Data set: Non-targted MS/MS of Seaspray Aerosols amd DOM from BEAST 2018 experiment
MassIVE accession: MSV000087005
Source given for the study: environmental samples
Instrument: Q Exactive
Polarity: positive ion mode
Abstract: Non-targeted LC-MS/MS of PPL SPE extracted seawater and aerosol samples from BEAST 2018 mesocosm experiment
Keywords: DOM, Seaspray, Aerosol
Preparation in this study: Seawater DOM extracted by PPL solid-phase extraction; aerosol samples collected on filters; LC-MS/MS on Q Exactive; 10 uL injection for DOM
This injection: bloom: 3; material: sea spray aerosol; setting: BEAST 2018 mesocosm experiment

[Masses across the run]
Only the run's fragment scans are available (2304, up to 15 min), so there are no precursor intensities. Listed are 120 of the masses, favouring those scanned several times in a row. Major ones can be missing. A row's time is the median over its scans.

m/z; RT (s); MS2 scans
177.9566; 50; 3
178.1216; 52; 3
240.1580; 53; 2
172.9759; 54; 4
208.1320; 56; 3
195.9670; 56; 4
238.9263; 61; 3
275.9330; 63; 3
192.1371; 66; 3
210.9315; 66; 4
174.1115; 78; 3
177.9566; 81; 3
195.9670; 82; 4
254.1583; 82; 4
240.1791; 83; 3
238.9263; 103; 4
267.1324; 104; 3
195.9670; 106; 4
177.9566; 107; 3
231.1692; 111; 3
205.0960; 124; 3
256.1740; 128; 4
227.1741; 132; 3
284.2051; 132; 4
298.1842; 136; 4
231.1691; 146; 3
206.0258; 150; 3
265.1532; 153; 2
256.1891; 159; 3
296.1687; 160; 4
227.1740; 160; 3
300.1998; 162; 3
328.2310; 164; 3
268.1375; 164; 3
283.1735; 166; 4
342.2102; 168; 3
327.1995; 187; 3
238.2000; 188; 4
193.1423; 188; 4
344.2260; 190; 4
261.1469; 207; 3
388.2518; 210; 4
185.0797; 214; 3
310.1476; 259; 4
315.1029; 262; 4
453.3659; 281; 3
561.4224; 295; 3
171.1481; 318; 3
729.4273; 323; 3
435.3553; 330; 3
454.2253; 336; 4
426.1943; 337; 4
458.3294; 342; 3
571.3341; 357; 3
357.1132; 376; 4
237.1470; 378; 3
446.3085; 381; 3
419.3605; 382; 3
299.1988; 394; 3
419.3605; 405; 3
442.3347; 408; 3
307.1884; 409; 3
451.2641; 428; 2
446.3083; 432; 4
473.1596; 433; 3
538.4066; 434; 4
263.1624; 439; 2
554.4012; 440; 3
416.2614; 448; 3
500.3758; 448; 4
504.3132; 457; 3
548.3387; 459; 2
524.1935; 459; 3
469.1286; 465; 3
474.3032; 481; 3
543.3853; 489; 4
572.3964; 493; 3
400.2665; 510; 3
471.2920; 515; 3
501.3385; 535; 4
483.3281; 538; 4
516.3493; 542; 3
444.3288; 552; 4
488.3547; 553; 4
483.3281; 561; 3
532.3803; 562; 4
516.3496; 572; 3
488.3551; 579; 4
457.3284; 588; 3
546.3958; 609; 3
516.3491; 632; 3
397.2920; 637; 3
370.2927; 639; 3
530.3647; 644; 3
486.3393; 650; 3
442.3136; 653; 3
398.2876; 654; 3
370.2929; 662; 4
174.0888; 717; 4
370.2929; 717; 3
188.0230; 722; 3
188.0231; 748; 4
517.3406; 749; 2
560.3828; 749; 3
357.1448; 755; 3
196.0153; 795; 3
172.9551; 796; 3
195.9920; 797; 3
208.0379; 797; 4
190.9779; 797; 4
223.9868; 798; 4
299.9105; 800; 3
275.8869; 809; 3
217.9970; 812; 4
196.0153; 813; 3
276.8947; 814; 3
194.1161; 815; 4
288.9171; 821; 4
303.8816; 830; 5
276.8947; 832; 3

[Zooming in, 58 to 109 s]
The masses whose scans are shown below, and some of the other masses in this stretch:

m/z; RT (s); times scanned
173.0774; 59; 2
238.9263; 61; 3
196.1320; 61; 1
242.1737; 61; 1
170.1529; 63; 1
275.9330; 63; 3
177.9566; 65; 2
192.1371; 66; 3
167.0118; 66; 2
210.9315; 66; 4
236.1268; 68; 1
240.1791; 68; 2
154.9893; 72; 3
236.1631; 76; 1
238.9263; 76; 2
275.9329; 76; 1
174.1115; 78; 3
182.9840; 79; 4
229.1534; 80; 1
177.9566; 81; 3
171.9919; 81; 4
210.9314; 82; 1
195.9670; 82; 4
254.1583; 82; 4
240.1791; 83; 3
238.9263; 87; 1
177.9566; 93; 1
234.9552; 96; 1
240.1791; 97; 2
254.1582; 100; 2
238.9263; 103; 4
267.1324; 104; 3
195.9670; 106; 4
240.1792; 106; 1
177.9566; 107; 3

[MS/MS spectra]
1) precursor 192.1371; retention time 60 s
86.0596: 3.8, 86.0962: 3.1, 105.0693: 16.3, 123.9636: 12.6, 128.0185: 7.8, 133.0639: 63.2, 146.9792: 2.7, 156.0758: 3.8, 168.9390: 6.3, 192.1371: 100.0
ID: Ion formula probably C12H18NO+. This spectrum alone may not be enough to confirm it.
Peak formulas, by exact mass:
- 86.0596 C4H8NO+ (C8H10 lost)
- 86.0962 C5H12N+ (C7H6O lost)
- 105.0693 C8H9+ (C4H9NO lost)
- 133.0639 C9H9O+ (C3H9N lost)
- 192.1371 C12H18NO+ precursor

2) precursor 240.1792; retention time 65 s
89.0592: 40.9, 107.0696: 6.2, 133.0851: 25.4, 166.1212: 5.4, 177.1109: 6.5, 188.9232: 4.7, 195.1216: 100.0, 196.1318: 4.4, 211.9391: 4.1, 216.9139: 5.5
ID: [M+NH4]+ of C10H22O5, probably 3,6,9,12-Tetraoxatetradecan-1-ol, CCOCCOCCOCCOCCO. Likely class: Organooxygen compounds.
Peak formulas, by exact mass:
- 89.0592 C4H9O2+
- 107.0696 C4H11O3+ (piece *OCCOCCO)
- 177.1109 C8H17O4+
- 195.1216 C8H19O5+ (C2H7N lost)
Chance of each structure for C10H22O5 [M+NH4]+:
- 3,6,9,12-Tetraoxatetradecan-1-ol, CCOCCOCCOCCOCCO: 71%
- something else: 29%

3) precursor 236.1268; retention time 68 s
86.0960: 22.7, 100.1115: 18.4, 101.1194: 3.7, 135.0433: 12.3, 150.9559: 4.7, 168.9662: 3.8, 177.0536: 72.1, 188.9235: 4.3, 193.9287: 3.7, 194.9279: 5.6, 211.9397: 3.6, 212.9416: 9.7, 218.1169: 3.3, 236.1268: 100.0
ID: Ion formula probably C13H18NO3+.
Peak formulas, by exact mass:
- 86.0960 C5H12N+ (C8H6O3 lost)
- 100.1115 C6H14N+ (C7H4O3 lost)
- 135.0433 C8H7O2+ (C5H11NO lost)
- 177.0536 C10H9O3+ (C3H9N lost)
- 218.1169 C13H16NO2+ (H2O lost)
- 236.1268 C13H18NO3+ precursor

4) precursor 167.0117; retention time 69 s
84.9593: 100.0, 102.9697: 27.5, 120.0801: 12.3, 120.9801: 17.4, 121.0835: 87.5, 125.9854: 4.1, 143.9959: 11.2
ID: Likely inorganic or metal-containing ion. This scan alone may not settle the call.

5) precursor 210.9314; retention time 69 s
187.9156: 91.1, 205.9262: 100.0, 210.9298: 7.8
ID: Likely inorganic or metal-containing ion.

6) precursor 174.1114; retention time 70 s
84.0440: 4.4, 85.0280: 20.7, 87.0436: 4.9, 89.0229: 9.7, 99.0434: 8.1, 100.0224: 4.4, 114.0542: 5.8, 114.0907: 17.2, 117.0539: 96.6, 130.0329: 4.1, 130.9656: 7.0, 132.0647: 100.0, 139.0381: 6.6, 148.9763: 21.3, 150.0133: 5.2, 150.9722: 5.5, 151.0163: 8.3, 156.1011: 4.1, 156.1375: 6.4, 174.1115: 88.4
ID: Ion C8H16NO3+, likely [M+H]+ of C8H15NO3; structure open.
Peak formulas, by exact mass:
- 84.0440 C4H6NO+ (C4H10O2 lost)
- 85.0280 C4H5O2+ (C4H11NO lost)
- 87.0436 C4H7O2+ (C4H9NO lost)
- 89.0229 C3H5O3+ (C5H11N lost)
- 99.0434 C5H7O2+ (C3H9NO lost)
- 114.0542 C5H8NO2+ (C3H8O lost)
- 114.0907 C6H12NO+ (C2H4O2 lost)
- 117.0539 C5H9O3+ (C3H7N lost)
- 132.0647 C5H10NO3+ (C3H6 lost)
- 156.1011 C8H14NO2+ (H2O lost)
- 174.1115 C8H16NO3+ precursor

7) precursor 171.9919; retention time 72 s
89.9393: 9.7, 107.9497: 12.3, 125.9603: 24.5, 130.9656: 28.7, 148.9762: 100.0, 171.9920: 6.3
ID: Likely inorganic or metal-containing ion.

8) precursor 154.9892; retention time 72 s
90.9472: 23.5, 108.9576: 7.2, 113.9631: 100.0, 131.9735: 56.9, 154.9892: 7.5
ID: Likely iron adduct ion: FeC4H7N2O+.

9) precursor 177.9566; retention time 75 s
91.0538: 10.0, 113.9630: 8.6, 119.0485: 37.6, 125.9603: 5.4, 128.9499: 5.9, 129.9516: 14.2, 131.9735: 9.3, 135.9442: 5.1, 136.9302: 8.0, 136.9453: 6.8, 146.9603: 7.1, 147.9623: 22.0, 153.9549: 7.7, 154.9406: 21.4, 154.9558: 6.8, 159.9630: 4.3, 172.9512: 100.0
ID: Likely inorganic or metal-containing ion.

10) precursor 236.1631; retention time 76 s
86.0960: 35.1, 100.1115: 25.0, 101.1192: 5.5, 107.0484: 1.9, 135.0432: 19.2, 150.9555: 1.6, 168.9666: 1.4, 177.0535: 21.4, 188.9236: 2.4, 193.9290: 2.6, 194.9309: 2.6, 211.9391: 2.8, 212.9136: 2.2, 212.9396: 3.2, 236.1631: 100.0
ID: Tentatively (4-carboxyphenyl)methyl-triethylazanium, CC[N+](CC)(CC)Cc1ccc(C(=O)O)cc1 (C14H22NO2, [M]+). This scan alone may not settle the call.
Peak formulas, by exact mass:
- 86.0960 C5H12N+ (C9H10O2 lost)
- 100.1115 C6H14N+ (C8H8O2 lost)
- 107.0484 C7H7O+ (C7H15NO lost)
- 135.0432 C8H7O2+ (C6H15N lost)
- 236.1631 C14H22NO2+ precursor
Chance of each structure for C14H22NO2 [M]+:
- (4-carboxyphenyl)methyl-triethylazanium, CC[N+](CC)(CC)Cc1ccc(C(=O)O)cc1: 51%
- something else: 49%

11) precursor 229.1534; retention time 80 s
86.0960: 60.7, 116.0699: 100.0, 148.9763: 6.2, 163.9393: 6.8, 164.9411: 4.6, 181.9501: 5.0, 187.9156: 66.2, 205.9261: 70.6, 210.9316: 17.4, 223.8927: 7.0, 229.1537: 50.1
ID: Ion formula probably C11H21N2O3+. This spectrum alone may not be enough to confirm it.
Peak formulas, by exact mass:
- 86.0960 C5H12N+ (C6H9NO3 lost)
- 116.0699 C5H10NO2+ (C6H11NO lost)
- 229.1537 C11H21N2O3+ precursor
Chance of each structure for C11H20N2O3 [M+H]+:
- Leucylproline, CC(C)CC(N)C(=O)N1CCCC1C(=O)O: 23%
- H-Ile-Pro-OH, CCC(C)C(N)C(=O)N1CCCC1C(=O)O: 9%
- something else: 68%

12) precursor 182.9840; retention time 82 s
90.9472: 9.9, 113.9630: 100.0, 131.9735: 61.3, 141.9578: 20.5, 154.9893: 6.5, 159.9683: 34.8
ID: Likely inorganic or metal-containing ion.

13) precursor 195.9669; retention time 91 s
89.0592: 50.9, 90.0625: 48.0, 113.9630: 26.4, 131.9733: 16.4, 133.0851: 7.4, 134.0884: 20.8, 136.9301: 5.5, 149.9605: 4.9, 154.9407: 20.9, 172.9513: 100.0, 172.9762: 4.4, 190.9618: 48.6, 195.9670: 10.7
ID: Likely inorganic or metal-containing ion.

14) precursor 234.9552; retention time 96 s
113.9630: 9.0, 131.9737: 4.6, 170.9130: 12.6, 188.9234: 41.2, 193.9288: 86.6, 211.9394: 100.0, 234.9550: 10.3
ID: Likely inorganic or metal-containing ion.

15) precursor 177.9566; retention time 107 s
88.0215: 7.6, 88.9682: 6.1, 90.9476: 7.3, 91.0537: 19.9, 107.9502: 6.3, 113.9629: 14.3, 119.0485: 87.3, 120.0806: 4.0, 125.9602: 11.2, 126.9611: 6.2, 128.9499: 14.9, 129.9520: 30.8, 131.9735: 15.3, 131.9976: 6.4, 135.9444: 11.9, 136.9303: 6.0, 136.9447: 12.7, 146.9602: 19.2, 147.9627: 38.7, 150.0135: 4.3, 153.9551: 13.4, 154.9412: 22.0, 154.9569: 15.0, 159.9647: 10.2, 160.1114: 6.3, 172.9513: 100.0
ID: Likely inorganic or metal-containing ion.

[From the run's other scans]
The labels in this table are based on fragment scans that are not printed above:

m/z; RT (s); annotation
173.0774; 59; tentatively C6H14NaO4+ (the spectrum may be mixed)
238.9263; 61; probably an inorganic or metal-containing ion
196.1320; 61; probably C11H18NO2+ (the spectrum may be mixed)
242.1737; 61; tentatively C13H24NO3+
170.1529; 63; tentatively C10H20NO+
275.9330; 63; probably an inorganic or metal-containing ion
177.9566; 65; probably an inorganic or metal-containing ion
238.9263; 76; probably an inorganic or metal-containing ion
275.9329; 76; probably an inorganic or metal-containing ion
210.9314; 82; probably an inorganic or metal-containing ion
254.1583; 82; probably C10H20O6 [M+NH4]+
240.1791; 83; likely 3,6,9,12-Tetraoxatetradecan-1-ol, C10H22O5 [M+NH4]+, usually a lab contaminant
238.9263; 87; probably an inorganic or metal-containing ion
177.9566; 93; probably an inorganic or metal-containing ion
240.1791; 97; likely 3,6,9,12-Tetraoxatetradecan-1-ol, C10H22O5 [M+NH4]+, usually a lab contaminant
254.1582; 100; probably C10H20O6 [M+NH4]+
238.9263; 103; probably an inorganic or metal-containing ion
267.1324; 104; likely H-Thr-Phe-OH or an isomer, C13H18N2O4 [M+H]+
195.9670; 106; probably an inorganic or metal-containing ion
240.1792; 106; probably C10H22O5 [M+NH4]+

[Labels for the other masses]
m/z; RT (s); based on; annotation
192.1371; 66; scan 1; tentatively C12H18NO+
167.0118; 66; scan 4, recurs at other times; probably an inorganic or metal-containing ion (perhaps background, or a peak's tail)
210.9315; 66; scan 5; probably an inorganic or metal-containing ion
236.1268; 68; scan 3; tentatively C13H18NO3+
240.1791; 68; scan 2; likely 3,6,9,12-Tetraoxatetradecan-1-ol, C10H22O5 [M+NH4]+, usually a lab contaminant
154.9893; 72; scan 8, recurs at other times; probably an iron adduct ion (perhaps background, or a peak's tail)
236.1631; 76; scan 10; tentatively (4-carboxyphenyl)methyl-triethylazanium, C14H22NO2 [M]+, usually a lab contaminant
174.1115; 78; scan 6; probably C8H15NO3 [M+H]+
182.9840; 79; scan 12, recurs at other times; probably an inorganic or metal-containing ion (perhaps background, or a peak's tail)
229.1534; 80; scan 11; tentatively C11H21N2O3+
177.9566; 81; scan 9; probably an inorganic or metal-containing ion
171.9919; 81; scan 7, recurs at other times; probably an inorganic or metal-containing ion (perhaps background, or a peak's tail)
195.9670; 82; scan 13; probably an inorganic or metal-containing ion
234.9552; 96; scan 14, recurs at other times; probably an inorganic or metal-containing ion (perhaps background, or a peak's tail)
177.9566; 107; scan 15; probably an inorganic or metal-containing ion